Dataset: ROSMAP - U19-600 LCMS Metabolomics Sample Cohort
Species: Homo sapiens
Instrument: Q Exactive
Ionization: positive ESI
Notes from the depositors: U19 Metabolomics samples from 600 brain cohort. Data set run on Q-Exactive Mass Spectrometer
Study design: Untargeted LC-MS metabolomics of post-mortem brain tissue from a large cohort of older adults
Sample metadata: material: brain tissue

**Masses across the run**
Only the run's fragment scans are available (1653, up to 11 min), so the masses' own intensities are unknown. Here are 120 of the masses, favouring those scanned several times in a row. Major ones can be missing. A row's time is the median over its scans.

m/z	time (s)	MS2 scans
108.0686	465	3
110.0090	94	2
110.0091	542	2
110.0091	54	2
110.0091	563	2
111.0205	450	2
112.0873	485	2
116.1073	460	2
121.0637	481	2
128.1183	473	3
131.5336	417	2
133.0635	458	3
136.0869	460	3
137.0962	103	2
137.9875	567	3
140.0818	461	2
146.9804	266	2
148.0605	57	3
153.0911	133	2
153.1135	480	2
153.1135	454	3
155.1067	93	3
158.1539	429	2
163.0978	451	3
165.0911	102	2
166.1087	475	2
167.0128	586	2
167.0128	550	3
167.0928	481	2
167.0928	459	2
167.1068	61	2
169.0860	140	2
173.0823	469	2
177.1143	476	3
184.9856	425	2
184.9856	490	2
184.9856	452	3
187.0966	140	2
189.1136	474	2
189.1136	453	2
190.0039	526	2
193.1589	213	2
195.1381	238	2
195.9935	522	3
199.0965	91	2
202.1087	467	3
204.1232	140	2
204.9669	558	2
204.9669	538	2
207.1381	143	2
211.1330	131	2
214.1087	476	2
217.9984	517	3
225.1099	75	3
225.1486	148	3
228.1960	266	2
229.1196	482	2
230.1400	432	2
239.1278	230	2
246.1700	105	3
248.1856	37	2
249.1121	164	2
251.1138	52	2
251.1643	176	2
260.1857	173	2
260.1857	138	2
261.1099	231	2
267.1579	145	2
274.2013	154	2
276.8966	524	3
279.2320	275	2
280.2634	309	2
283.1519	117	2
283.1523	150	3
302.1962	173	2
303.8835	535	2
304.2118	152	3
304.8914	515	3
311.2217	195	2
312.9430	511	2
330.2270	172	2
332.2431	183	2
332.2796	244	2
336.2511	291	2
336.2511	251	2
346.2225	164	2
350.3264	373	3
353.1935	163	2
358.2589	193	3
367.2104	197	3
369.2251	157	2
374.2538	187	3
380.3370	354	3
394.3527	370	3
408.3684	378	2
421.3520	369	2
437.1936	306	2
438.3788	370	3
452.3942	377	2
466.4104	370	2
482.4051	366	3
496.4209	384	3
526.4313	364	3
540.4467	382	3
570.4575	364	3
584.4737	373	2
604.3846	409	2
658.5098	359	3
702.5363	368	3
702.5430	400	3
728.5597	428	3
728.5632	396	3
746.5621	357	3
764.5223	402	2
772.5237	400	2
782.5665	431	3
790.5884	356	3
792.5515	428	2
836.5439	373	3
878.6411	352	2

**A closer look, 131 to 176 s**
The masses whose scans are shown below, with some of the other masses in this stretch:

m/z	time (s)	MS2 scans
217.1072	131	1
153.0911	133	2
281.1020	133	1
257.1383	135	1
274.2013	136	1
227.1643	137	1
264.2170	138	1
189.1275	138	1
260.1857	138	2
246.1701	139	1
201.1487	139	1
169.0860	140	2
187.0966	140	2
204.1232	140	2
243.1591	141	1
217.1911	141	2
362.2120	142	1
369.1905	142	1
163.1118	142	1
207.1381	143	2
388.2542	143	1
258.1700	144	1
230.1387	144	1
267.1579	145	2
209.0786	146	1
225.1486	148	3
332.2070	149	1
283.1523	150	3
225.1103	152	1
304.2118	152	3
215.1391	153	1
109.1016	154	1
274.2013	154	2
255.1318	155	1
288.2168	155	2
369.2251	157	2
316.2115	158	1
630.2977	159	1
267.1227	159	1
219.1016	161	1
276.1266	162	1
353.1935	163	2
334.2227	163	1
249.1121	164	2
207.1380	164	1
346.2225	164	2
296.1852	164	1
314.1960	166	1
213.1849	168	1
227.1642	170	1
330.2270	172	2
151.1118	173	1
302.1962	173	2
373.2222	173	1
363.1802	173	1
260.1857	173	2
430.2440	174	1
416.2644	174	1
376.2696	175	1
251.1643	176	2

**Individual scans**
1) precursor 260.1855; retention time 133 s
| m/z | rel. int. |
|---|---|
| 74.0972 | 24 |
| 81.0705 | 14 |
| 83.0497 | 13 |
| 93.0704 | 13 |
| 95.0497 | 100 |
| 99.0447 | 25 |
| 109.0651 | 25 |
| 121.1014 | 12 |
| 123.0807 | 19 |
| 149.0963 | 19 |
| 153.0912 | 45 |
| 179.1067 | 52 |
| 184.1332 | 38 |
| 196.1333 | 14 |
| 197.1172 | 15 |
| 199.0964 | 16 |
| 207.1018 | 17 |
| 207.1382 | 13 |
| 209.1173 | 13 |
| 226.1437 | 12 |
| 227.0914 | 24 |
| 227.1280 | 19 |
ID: Composition C13H26NO4+; not identified further. Estimated probability 1.00.
Peak assignments: 226.1437 = C12H20NO3+; 207.1382 = C13H19O2+ (loss of 2 H2O + NH3); 197.1172 = C11H17O3+; 196.1333 = C11H18NO2+; 184.1332 = C10H18NO2+ (loss of C3H8O2); 179.1067 = C11H15O2+; 149.0963 = C10H13O+; 123.0807 = C8H11O+; 121.1014 = C9H13+; 109.0651 = C7H9O+; 99.0447 = C5H7O2+; 95.0497 = C6H7O+; 93.0704 = C7H9+; 83.0497 = C5H7O+; 81.0705 = C6H9+

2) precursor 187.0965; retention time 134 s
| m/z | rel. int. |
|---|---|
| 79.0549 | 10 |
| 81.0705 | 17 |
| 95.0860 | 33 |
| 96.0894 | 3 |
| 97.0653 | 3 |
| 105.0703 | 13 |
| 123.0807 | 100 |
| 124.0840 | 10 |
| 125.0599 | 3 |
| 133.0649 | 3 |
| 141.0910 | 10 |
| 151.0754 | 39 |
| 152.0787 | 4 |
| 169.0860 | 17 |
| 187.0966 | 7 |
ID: Composition C9H15O4+; not identified further. Estimated probability 1.00.
Peak assignments: 187.0966 = C9H15O4+ (precursor); 169.0860 = C9H13O3+ (loss of H2O); 151.0754 = C9H11O2+ (loss of 2 H2O); 141.0910 = C8H13O2+ (loss of CH2O2); 123.0807 = C8H11O+ (loss of CH2O2 + H2O); 105.0703 = C8H9+; 95.0860 = C7H11+ (loss of C2H4O4); 81.0705 = C6H9+; 79.0549 = C6H7+

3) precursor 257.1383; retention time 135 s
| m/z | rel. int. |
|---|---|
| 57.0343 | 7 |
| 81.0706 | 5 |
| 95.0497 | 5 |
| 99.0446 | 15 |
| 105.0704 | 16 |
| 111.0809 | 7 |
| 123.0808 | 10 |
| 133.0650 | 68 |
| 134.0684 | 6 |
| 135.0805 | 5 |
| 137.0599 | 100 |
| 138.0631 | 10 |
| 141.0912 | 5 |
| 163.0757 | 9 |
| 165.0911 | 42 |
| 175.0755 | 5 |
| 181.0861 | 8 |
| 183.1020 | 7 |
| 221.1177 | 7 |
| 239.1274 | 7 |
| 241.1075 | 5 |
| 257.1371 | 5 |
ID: Ion C13H21O5+, likely [M+H]+ of C13H20O5; structure open. Estimated probability 0.98.
Candidates for C13H20O5 [M+H]+, with the chance of each: 2-[4-(3-Hydroxypropyl)-2-methoxyphenoxy]-1,3-propanediol, COc1cc(CCCO)ccc1OC(CO)CO: 18%; something else: 82%
Peak assignments: 257.1371 = C13H21O5+ (precursor); 241.1075 = C12H17O5+ (loss of CH4); 221.1177 = C13H17O3+ (loss of 2 H2O); 183.1020 = C10H15O3+ (loss of C3H6O2); 181.0861 = C10H13O3+ (loss of C3H8O2); 175.0755 = C11H11O2+; 165.0911 = C10H13O2+ (loss of C3H8O3); 163.0757 = C10H11O2+; 141.0912 = C8H13O2+; 137.0599 = C8H9O2+; 135.0805 = C9H11O+; 133.0650 = C9H9O+; 123.0808 = C8H11O+; 111.0809 = C7H11O+; 105.0704 = C8H9+; 99.0446 = C5H7O2+; 95.0497 = C6H7O+; 81.0706 = C6H9+; 57.0343 = C3H5O+

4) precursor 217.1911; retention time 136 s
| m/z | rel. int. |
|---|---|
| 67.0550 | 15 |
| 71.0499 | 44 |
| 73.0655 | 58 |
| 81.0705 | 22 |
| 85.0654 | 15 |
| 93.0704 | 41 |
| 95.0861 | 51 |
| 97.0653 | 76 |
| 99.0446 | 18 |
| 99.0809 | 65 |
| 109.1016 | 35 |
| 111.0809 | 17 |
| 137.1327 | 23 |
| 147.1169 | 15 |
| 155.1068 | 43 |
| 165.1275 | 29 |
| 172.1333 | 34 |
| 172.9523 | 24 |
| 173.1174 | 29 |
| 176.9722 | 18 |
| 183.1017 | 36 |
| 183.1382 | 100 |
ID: Tentative composition C11H25N2O2+. Another ion of the same compound would help confirm this. Estimated probability 0.84.
Peak assignments: 172.1333 = C9H18NO2+ (loss of C2H7N); 137.1327 = C10H17+; 111.0809 = C7H11O+; 109.1016 = C8H13+; 99.0809 = C6H11O+; 99.0446 = C5H7O2+; 97.0653 = C6H9O+; 95.0861 = C7H11+; 93.0704 = C7H9+; 85.0654 = C5H9O+; 81.0705 = C6H9+; 73.0655 = C4H9O+; 71.0499 = C4H7O+; 67.0550 = C5H7+

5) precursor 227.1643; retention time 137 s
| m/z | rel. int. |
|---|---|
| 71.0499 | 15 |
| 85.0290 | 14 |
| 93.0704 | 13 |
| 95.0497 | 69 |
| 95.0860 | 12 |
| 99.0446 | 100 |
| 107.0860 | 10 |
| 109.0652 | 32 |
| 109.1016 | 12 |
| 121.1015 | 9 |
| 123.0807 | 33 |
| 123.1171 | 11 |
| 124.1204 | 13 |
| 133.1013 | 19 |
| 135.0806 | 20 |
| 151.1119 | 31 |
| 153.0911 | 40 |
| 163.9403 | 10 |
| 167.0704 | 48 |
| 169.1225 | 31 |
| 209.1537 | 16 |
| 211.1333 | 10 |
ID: Ion C13H23O3+, likely [M+H]+ of C13H22O3; structure open. Estimated probability 0.90.
Peak assignments: 211.1333 = C12H19O3+ (loss of CH4); 209.1537 = C13H21O2+ (loss of H2O); 169.1225 = C10H17O2+ (loss of C3H6O); 153.0911 = C9H13O2+ (loss of C4H10O); 151.1119 = C10H15O+ (loss of C3H8O2); 133.1013 = C10H13+; 123.1171 = C9H15+; 123.0807 = C8H11O+; 121.1015 = C9H13+; 109.1016 = C8H13+; 109.0652 = C7H9O+; 107.0860 = C8H11+; 99.0446 = C5H7O2+; 95.0860 = C7H11+; 95.0497 = C6H7O+; 93.0704 = C7H9+; 85.0290 = C4H5O2+; 71.0499 = C4H7O+

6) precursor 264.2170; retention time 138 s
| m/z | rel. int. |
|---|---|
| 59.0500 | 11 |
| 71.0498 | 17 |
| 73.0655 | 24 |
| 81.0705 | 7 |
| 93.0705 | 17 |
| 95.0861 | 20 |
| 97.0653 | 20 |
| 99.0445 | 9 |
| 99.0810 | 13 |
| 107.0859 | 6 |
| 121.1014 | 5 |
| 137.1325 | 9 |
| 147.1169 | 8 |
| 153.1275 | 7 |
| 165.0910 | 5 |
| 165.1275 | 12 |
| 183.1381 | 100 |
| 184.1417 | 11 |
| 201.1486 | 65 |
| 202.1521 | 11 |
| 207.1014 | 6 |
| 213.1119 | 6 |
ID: Composition C13H30NO4+; not identified further. Estimated probability 0.91.
Peak assignments: 201.1486 = C11H21O3+; 183.1381 = C11H19O2+; 165.1275 = C11H17O+; 153.1275 = C10H17O+; 147.1169 = C11H15+; 137.1325 = C10H17+; 121.1014 = C9H13+; 107.0859 = C8H11+; 99.0810 = C6H11O+; 99.0445 = C5H7O2+; 97.0653 = C6H9O+; 95.0861 = C7H11+; 93.0705 = C7H9+; 81.0705 = C6H9+; 73.0655 = C4H9O+; 71.0498 = C4H7O+; 59.0500 = C3H7O+

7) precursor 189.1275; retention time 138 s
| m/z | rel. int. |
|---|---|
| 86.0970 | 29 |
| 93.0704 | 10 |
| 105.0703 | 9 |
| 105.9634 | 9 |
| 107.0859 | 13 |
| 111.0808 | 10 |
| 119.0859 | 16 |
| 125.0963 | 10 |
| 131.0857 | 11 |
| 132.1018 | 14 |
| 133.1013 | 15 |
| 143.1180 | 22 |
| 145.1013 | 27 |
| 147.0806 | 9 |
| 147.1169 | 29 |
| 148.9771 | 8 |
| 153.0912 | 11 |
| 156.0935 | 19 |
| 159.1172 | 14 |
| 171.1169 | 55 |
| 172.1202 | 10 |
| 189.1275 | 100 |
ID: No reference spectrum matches. No confident formula. Neutral losses: H2O to 171.1169, CH2O to 159.1172, C2H2O to 147.1169, C6H6 to 111.0808. Low-mass fragments fit 171.1169 C13H15+, 159.1172 C12H15+, 147.1169 C11H15+, 147.0806 C10H11O+, 145.1013 C11H13+, 133.1013 C10H13+, 131.0857 C10H11+, 119.0859 C9H11+, 111.0808 C7H11O+, 107.0859 C8H11+, 105.0703 C8H9+, 93.0704 C7H9+.

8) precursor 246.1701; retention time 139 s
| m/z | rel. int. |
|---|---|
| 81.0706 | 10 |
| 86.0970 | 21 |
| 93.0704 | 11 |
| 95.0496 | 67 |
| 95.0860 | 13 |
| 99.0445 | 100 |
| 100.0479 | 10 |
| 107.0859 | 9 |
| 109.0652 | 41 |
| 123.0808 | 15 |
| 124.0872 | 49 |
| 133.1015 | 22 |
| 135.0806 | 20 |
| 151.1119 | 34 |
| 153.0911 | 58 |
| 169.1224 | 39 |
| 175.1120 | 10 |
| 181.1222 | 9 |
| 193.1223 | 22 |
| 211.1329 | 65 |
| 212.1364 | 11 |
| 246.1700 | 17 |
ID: Composition C12H24NO4+; not identified further. Estimated probability 1.00.
Peak assignments: 246.1700 = C12H24NO4+ (precursor); 211.1329 = C12H19O3+ (loss of H2O + NH3); 193.1223 = C12H17O2+ (loss of 2 H2O + NH3); 181.1222 = C11H17O2+; 175.1120 = C12H15O+; 169.1224 = C10H17O2+ (loss of C2H7NO2); 153.0911 = C9H13O2+; 151.1119 = C10H15O+; 135.0806 = C9H11O+; 133.1015 = C10H13+; 123.0808 = C8H11O+; 109.0652 = C7H9O+; 107.0859 = C8H11+; 99.0445 = C5H7O2+; 95.0860 = C7H11+; 95.0496 = C6H7O+; 93.0704 = C7H9+; 81.0706 = C6H9+

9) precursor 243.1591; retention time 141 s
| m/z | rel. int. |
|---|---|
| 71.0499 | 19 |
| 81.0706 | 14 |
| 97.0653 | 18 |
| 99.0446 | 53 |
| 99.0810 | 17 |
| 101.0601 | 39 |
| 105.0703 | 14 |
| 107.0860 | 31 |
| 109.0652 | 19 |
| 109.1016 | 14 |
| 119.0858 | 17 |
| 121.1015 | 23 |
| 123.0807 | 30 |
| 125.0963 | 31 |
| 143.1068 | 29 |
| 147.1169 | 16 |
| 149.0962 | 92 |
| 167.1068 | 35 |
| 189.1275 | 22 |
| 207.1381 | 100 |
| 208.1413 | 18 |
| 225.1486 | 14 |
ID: Formula only (level 4): ion C13H23O4+; adduct uncertain.
Peak assignments: 225.1486 = C13H21O3+ (loss of H2O); 207.1381 = C13H19O2+ (loss of 2 H2O); 189.1275 = C13H17O+ (loss of 3 H2O); 167.1068 = C10H15O2+ (loss of C3H8O2); 149.0962 = C10H13O+; 147.1169 = C11H15+; 143.1068 = C8H15O2+; 125.0963 = C8H13O+; 123.0807 = C8H11O+; 121.1015 = C9H13+; 119.0858 = C9H11+; 109.1016 = C8H13+; 109.0652 = C7H9O+; 107.0860 = C8H11+; 105.0703 = C8H9+; 101.0601 = C5H9O2+; 99.0810 = C6H11O+; 99.0446 = C5H7O2+; 97.0653 = C6H9O+; 81.0706 = C6H9+; 71.0499 = C4H7O+

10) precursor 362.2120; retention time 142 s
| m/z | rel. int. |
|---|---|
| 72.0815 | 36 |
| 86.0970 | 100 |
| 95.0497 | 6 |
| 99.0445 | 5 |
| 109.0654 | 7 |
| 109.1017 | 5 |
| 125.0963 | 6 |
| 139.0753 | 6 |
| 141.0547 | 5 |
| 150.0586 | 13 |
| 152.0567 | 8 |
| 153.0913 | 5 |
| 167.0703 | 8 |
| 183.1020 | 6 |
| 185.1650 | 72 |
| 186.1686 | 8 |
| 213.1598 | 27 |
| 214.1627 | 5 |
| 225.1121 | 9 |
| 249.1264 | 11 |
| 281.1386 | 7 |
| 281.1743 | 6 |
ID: Ion C16H32N3O4S+, likely [M+H]+ of C16H31N3O4S; structure open. Estimated probability 0.94. Class: Polypeptides.
Candidates for C16H31N3O4S [M+H]+, with the chance of each: Ile-Val-Met, CCC(C)C(N)C(=O)NC(C(=O)NC(CCSC)C(=O)O)C(C)C: 19%; Leu-Val-Met, CSCCC(NC(=O)C(NC(=O)C(N)CC(C)C)C(C)C)C(=O)O: 5%; Val-Ile-Met, CCC(C)C(NC(=O)C(N)C(C)C)C(=O)NC(CCSC)C(=O)O: 4%; something else: 72%
Peak assignments: 225.1121 = C12H17O4+; 213.1598 = C11H21N2O2+; 185.1650 = C10H21N2O+; 183.1020 = C10H15O3+; 167.0703 = C9H11O3+; 153.0913 = C9H13O2+; 150.0586 = C5H12NO2S+; 141.0547 = C7H9O3+; 139.0753 = C8H11O2+; 125.0963 = C8H13O+; 109.1017 = C8H13+; 109.0654 = C7H9O+; 99.0445 = C5H7O2+; 95.0497 = C6H7O+; 86.0970 = C5H12N+; 72.0815 = C4H10N+

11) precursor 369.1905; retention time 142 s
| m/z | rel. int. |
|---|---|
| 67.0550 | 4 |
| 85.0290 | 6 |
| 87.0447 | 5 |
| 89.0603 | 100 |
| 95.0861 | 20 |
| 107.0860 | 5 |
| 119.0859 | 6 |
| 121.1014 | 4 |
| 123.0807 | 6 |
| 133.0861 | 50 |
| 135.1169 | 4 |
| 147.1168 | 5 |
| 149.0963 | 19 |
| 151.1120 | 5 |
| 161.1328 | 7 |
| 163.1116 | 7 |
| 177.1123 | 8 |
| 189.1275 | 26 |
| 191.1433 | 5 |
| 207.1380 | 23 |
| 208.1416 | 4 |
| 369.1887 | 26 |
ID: Tentative composition C19H29O7+. Another ion of the same compound would help confirm this. Estimated probability 0.90.
Peak assignments: 369.1887 = C19H29O7+ (precursor); 207.1380 = C13H19O2+; 191.1433 = C13H19O+; 189.1275 = C13H17O+; 177.1123 = C8H17O4+; 163.1116 = C11H15O+; 161.1328 = C12H17+; 151.1120 = C10H15O+; 149.0963 = C10H13O+; 147.1168 = C11H15+; 135.1169 = C10H15+; 133.0861 = C6H13O3+; 123.0807 = C8H11O+; 121.1014 = C9H13+; 119.0859 = C9H11+; 107.0860 = C8H11+; 95.0861 = C7H11+; 89.0603 = C4H9O2+; 87.0447 = C4H7O2+; 85.0290 = C4H5O2+

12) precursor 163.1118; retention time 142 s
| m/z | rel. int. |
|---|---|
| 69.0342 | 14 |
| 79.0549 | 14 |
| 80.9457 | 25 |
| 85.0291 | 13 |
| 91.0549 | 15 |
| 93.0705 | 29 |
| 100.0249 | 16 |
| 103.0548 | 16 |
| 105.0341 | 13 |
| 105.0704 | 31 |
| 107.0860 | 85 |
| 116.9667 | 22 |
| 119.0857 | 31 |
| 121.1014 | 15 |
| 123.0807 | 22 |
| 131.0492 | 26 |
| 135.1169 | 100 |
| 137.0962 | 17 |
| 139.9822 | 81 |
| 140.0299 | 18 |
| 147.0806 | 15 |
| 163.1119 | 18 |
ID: Composition C11H15O+; not identified further. Possibly formed in the source. Estimated probability 0.99.
Peak assignments: 163.1119 = C11H15O+ (precursor); 147.0806 = C10H11O+ (loss of CH4); 137.0962 = C9H13O+ (loss of C2H2); 135.1169 = C10H15+ (loss of CO); 123.0807 = C8H11O+ (loss of C3H4); 121.1014 = C9H13+ (loss of C2H2O); 119.0857 = C9H11+ (loss of C2H4O); 107.0860 = C8H11+ (loss of C3H4O); 105.0704 = C8H9+ (loss of C3H6O); 105.0341 = C7H5O+ (loss of C4H10); 103.0548 = C8H7+ (loss of C3H8O); 93.0705 = C7H9+ (loss of C4H6O); 91.0549 = C7H7+ (loss of C4H8O); 79.0549 = C6H7+ (loss of C5H8O); 69.0342 = C4H5O+ (loss of C7H10)

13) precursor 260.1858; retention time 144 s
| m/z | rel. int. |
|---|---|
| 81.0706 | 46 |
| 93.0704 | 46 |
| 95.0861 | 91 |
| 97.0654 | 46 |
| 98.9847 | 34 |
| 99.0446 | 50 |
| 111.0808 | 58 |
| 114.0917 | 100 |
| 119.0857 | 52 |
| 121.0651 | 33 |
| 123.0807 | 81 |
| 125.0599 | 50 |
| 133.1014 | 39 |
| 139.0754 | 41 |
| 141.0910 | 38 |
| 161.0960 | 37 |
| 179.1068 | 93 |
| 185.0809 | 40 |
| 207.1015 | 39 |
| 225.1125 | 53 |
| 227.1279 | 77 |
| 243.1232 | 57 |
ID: Composition C13H26NO4+; not identified further. Estimated probability 0.94.
Peak assignments: 179.1068 = C11H15O2+; 161.0960 = C11H13O+; 141.0910 = C8H13O2+; 139.0754 = C8H11O2+; 133.1014 = C10H13+; 125.0599 = C7H9O2+; 123.0807 = C8H11O+; 121.0651 = C8H9O+; 119.0857 = C9H11+; 111.0808 = C7H11O+; 99.0446 = C5H7O2+; 97.0654 = C6H9O+; 95.0861 = C7H11+; 93.0704 = C7H9+; 81.0706 = C6H9+

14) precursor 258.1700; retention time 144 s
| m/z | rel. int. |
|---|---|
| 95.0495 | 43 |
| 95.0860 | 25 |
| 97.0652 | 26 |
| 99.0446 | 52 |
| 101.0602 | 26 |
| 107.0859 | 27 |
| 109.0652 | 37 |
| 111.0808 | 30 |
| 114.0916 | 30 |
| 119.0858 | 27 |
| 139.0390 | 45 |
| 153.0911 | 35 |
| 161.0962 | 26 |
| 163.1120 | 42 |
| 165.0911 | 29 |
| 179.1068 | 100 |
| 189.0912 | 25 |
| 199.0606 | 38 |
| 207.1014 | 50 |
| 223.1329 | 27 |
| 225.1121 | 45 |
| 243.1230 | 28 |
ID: Composition C13H24NO4+; not identified further. Estimated probability 0.95.
Peak assignments: 223.1329 = C13H19O3+ (loss of H2O + NH3); 179.1068 = C11H15O2+; 165.0911 = C10H13O2+; 163.1120 = C11H15O+; 161.0962 = C11H13O+; 153.0911 = C9H13O2+; 139.0390 = C7H7O3+; 119.0858 = C9H11+; 111.0808 = C7H11O+; 109.0652 = C7H9O+; 107.0859 = C8H11+; 101.0602 = C5H9O2+; 99.0446 = C5H7O2+; 97.0652 = C6H9O+; 95.0860 = C7H11+; 95.0495 = C6H7O+

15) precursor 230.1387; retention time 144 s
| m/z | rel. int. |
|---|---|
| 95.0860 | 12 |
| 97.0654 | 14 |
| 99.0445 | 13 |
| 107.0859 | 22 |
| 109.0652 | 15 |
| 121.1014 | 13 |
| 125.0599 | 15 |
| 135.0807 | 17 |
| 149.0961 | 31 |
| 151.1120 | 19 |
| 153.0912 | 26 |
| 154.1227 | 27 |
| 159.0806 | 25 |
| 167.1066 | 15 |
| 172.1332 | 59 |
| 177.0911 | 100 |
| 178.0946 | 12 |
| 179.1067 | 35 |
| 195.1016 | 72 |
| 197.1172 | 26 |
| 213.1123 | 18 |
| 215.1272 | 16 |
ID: Composition C11H20NO4+; not identified further. Estimated probability 1.00.
Peak assignments: 213.1123 = C11H17O4+ (loss of NH3); 195.1016 = C11H15O3+ (loss of H2O + NH3); 177.0911 = C11H13O2+ (loss of 2 H2O + NH3); 172.1332 = C9H18NO2+ (loss of C2H2O2); 167.1066 = C10H15O2+ (loss of CH5NO2); 159.0806 = C11H11O+; 154.1227 = C9H16NO+ (loss of C2H4O3); 153.0912 = C9H13O2+ (loss of C2H7NO2); 151.1120 = C10H15O+ (loss of CH5NO3); 149.0961 = C10H13O+; 135.0807 = C9H11O+; 125.0599 = C7H9O2+; 121.1014 = C9H13+; 109.0652 = C7H9O+; 107.0859 = C8H11+; 99.0445 = C5H7O2+; 97.0654 = C6H9O+; 95.0860 = C7H11+

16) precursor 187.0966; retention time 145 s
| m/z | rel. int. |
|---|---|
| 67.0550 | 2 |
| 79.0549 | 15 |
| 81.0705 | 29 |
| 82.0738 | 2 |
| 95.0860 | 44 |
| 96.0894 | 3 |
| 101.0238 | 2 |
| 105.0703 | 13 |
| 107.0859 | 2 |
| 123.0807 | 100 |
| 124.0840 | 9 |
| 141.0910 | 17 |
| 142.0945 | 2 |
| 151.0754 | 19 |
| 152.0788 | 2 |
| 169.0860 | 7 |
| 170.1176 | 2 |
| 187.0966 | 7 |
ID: Composition C9H15O4+; not identified further. Estimated probability 1.00.
Peak assignments: 187.0966 = C9H15O4+ (precursor); 169.0860 = C9H13O3+ (loss of H2O); 151.0754 = C9H11O2+ (loss of 2 H2O); 141.0910 = C8H13O2+ (loss of CH2O2); 123.0807 = C8H11O+ (loss of CH2O2 + H2O); 105.0703 = C8H9+; 95.0860 = C7H11+ (loss of C2H4O4); 81.0705 = C6H9+; 79.0549 = C6H7+

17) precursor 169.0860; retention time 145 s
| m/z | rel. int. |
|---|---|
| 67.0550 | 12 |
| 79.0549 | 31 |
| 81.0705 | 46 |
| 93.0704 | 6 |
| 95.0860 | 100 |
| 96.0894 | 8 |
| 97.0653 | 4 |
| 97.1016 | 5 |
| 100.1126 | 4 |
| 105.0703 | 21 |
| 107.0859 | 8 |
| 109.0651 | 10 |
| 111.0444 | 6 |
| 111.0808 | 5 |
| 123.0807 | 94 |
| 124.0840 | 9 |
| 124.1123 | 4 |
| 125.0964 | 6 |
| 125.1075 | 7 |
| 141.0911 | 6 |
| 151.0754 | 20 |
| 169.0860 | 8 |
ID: Composition C9H13O3+; not identified further. Estimated probability 1.00.
Peak assignments: 169.0860 = C9H13O3+ (precursor); 151.0754 = C9H11O2+ (loss of H2O); 141.0911 = C8H13O2+ (loss of CO); 125.0964 = C8H13O+ (loss of CO2); 123.0807 = C8H11O+ (loss of CH2O2); 111.0808 = C7H11O+ (loss of C2H2O2); 111.0444 = C6H7O2+ (loss of C3H6O); 109.0651 = C7H9O+ (loss of C2H4O2); 107.0859 = C8H11+ (loss of CH2O3); 105.0703 = C8H9+ (loss of CH2O2 + H2O); 97.1016 = C7H13+ (loss of C2O3); 95.0860 = C7H11+ (loss of C2H2O3); 93.0704 = C7H9+ (loss of C2H4O3); 81.0705 = C6H9+ (loss of C3H4O3); 79.0549 = C6H7+ (loss of C3H6O3); 67.0550 = C5H7+

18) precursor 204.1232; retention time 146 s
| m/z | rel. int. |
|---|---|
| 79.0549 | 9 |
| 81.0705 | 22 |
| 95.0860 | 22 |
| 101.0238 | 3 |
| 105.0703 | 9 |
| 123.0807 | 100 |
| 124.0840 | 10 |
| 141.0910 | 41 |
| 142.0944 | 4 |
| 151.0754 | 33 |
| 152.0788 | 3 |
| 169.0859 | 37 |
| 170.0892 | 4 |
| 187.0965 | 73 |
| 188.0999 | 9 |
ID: Composition C9H18NO4+; not identified further. Estimated probability 1.00.
Peak assignments: 187.0965 = C9H15O4+ (loss of NH3); 169.0859 = C9H13O3+ (loss of H2O + NH3); 151.0754 = C9H11O2+ (loss of 2 H2O + NH3); 141.0910 = C8H13O2+ (loss of CH5NO2); 123.0807 = C8H11O+; 105.0703 = C8H9+; 95.0860 = C7H11+; 81.0705 = C6H9+; 79.0549 = C6H7+

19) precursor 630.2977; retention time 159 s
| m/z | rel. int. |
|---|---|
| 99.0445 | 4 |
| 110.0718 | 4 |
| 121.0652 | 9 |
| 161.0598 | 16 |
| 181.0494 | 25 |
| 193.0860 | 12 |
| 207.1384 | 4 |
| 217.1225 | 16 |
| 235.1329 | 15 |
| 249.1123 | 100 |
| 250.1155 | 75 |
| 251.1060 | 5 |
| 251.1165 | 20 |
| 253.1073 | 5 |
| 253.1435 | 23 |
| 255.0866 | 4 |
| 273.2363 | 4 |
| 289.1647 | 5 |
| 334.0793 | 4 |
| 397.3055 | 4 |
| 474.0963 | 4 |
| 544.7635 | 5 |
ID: Ion C26H48NO16+, likely [M+NH4]+ of C26H44O16; structure open. This scan alone may not settle the call. Estimated probability 0.91.
Peak assignments: 289.1647 = C14H25O6+; 255.0866 = C12H15O6+; 253.1435 = C14H21O4+; 253.1073 = C13H17O5+; 249.1123 = C14H17O4+; 235.1329 = C14H19O3+; 217.1225 = C14H17O2+; 207.1384 = C13H19O2+; 193.0860 = C11H13O3+; 181.0494 = C9H9O4+; 161.0598 = C10H9O2+; 121.0652 = C8H9O+

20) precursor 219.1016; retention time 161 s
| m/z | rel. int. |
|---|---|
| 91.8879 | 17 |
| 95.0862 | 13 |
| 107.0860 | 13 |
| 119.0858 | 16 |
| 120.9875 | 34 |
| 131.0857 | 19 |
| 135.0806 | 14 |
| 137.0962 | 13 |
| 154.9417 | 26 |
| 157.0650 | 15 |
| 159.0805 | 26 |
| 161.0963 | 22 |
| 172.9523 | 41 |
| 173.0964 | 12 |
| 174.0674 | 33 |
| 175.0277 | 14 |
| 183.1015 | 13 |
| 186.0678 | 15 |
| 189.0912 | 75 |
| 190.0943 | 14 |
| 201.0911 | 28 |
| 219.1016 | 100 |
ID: Composition C13H15O3+; not identified further. Estimated probability 0.99.
Peak assignments: 219.1016 = C13H15O3+ (precursor); 201.0911 = C13H13O2+ (loss of H2O); 189.0912 = C12H13O2+ (loss of CH2O); 186.0678 = C12H10O2+•; 174.0674 = C11H10O2+•; 173.0964 = C12H13O+ (loss of CH2O2); 161.0963 = C11H13O+ (loss of C2H2O2); 159.0805 = C11H11O+ (loss of C2H4O2); 157.0650 = C11H9O+ (loss of C2H6O2); 137.0962 = C9H13O+ (loss of C4H2O2); 135.0806 = C9H11O+ (loss of C4H4O2); 131.0857 = C10H11+ (loss of C3H4O3); 119.0858 = C9H11+; 107.0860 = C8H11+; 95.0862 = C7H11+

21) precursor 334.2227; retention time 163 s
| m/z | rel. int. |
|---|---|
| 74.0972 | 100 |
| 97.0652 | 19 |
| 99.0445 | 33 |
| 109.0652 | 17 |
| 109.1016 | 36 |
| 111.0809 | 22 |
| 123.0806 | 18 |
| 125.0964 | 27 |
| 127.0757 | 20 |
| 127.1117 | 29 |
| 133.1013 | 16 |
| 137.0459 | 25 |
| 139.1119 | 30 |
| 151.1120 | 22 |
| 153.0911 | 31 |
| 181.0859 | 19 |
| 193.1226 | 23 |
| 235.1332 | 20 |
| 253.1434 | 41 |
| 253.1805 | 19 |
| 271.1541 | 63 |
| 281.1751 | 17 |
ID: Composition C16H32NO6+; not identified further. Estimated probability 0.93.
Peak assignments: 281.1751 = C16H25O4+ (loss of 2 H2O + NH3); 271.1541 = C14H23O5+; 253.1805 = C15H25O3+; 253.1434 = C14H21O4+; 235.1332 = C14H19O3+; 181.0859 = C10H13O3+; 153.0911 = C9H13O2+; 151.1120 = C10H15O+; 139.1119 = C9H15O+; 133.1013 = C10H13+; 127.1117 = C8H15O+; 127.0757 = C7H11O2+; 125.0964 = C8H13O+; 123.0806 = C8H11O+; 111.0809 = C7H11O+; 109.1016 = C8H13+; 109.0652 = C7H9O+; 99.0445 = C5H7O2+; 97.0652 = C6H9O+

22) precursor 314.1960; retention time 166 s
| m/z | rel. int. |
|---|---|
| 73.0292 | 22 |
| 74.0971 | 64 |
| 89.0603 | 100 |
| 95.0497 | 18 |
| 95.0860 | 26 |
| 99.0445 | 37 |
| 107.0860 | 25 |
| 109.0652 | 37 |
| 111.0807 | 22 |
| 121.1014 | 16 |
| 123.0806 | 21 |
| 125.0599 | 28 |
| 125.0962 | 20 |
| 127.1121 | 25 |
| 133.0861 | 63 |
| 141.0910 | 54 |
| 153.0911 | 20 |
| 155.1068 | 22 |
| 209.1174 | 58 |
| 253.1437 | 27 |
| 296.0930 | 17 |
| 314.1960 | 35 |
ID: Tentative composition C16H28NO5+. Estimated probability 0.87.
Peak assignments: 314.1960 = C16H28NO5+ (precursor); 253.1437 = C14H21O4+ (loss of C2H7NO); 209.1174 = C12H17O3+; 155.1068 = C9H15O2+; 153.0911 = C9H13O2+; 141.0910 = C8H13O2+; 133.0861 = C6H13O3+; 127.1121 = C8H15O+; 125.0962 = C8H13O+; 125.0599 = C7H9O2+; 123.0806 = C8H11O+; 121.1014 = C9H13+; 111.0807 = C7H11O+; 109.0652 = C7H9O+; 107.0860 = C8H11+; 99.0445 = C5H7O2+; 95.0860 = C7H11+; 95.0497 = C6H7O+; 89.0603 = C4H9O2+; 73.0292 = C3H5O2+

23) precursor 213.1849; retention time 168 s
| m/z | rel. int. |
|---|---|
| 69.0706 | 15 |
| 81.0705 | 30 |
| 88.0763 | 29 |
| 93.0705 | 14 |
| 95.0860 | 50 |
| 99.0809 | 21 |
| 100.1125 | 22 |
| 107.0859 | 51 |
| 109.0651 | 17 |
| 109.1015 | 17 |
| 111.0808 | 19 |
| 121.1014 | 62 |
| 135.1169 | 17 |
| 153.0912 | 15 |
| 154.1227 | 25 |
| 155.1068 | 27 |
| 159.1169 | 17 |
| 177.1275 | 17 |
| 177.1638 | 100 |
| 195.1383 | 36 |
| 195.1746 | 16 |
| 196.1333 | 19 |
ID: Ion C13H25O2+, likely [M+H]+ of C13H24O2; structure open. Estimated probability 0.72.
Candidates for C13H24O2 [M+H]+, with the chance of each: delta-Tridecalactone, CCCCCCCCC1CCCC(=O)O1: 20%; 10-methyl-6-dodecanolide, CCC(C)CCCC1CCCCC(=O)O1: 4%; something else: 76%
Peak assignments: 195.1746 = C13H23O+ (loss of H2O); 177.1638 = C13H21+ (loss of 2 H2O); 155.1068 = C9H15O2+ (loss of C4H10); 135.1169 = C10H15+; 111.0808 = C7H11O+; 109.1015 = C8H13+; 109.0651 = C7H9O+; 107.0859 = C8H11+; 99.0809 = C6H11O+; 95.0860 = C7H11+; 93.0705 = C7H9+; 81.0705 = C6H9+; 69.0706 = C5H9+

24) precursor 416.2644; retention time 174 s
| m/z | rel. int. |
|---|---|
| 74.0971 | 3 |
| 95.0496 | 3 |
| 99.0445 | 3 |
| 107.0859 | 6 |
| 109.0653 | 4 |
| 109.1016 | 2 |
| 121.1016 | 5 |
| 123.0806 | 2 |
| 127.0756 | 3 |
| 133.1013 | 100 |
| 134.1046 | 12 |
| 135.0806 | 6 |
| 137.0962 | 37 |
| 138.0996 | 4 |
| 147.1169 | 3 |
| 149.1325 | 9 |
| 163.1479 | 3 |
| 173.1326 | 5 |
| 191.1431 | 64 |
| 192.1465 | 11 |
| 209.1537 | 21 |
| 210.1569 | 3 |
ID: Ion C21H38NO7+, likely [M+NH4]+ of C21H34O7; structure open. Estimated probability 0.95.
Peak assignments: 209.1537 = C13H21O2+; 191.1431 = C13H19O+; 173.1326 = C13H17+; 149.1325 = C11H17+; 137.0962 = C9H13O+; 135.0806 = C9H11O+; 133.1013 = C10H13+; 121.1016 = C9H13+; 107.0859 = C8H11+

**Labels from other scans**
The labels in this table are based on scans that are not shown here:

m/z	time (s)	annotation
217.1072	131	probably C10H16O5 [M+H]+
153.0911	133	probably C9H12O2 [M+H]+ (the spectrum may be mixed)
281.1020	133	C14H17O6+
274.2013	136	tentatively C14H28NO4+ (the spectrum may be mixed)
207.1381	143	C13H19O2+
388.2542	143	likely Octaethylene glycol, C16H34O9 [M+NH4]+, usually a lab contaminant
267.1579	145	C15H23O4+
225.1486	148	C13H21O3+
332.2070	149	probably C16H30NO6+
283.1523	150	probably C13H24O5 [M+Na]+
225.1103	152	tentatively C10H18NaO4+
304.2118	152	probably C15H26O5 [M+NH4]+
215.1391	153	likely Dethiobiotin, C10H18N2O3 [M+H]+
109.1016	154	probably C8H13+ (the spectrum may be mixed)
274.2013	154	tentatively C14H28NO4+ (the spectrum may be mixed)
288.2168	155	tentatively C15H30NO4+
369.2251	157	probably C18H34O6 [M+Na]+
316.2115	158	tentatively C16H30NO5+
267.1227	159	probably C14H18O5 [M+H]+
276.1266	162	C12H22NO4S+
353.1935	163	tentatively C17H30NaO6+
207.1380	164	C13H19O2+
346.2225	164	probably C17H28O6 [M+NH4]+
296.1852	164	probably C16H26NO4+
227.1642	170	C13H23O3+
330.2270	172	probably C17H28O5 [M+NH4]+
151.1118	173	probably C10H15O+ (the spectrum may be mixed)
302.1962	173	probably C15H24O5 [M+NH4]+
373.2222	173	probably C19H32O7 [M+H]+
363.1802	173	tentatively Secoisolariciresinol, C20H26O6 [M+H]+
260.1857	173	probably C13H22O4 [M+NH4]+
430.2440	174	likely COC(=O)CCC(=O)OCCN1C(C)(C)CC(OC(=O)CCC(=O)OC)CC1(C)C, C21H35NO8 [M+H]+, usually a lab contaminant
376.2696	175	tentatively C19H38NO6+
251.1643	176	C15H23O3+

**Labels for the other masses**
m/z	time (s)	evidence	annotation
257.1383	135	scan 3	probably C13H20O5 [M+H]+
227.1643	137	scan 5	probably C13H22O3 [M+H]+
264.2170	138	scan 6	C13H30NO4+
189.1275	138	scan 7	not assigned
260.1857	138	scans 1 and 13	C13H26NO4+
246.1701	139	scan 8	C12H24NO4+
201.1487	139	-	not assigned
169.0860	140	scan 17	C9H13O3+
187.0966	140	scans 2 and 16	C9H15O4+
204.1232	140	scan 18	C9H18NO4+
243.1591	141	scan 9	C13H23O4+
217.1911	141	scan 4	tentatively C11H25N2O2+
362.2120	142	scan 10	probably C16H31N3O4S [M+H]+
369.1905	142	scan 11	tentatively C19H29O7+
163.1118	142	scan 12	C11H15O+
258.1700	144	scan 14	C13H24NO4+
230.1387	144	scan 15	C11H20NO4+
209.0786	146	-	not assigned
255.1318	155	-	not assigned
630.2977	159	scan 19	probably C26H44O16 [M+NH4]+
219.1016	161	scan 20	C13H15O3+
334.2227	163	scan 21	C16H32NO6+
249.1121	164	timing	probably [M+H-H2O]+ of the molecule that gives 267.1227 (C14H18O5)
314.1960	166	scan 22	tentatively C16H28NO5+
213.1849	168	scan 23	probably C13H24O2 [M+H]+
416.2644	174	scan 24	probably C21H34O7 [M+NH4]+

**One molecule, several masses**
- At 159 s, 2 masses probably come from one molecule, C14H18O5: 267.1227 [M+H]+ and 249.1121 [M+H-H2O]+.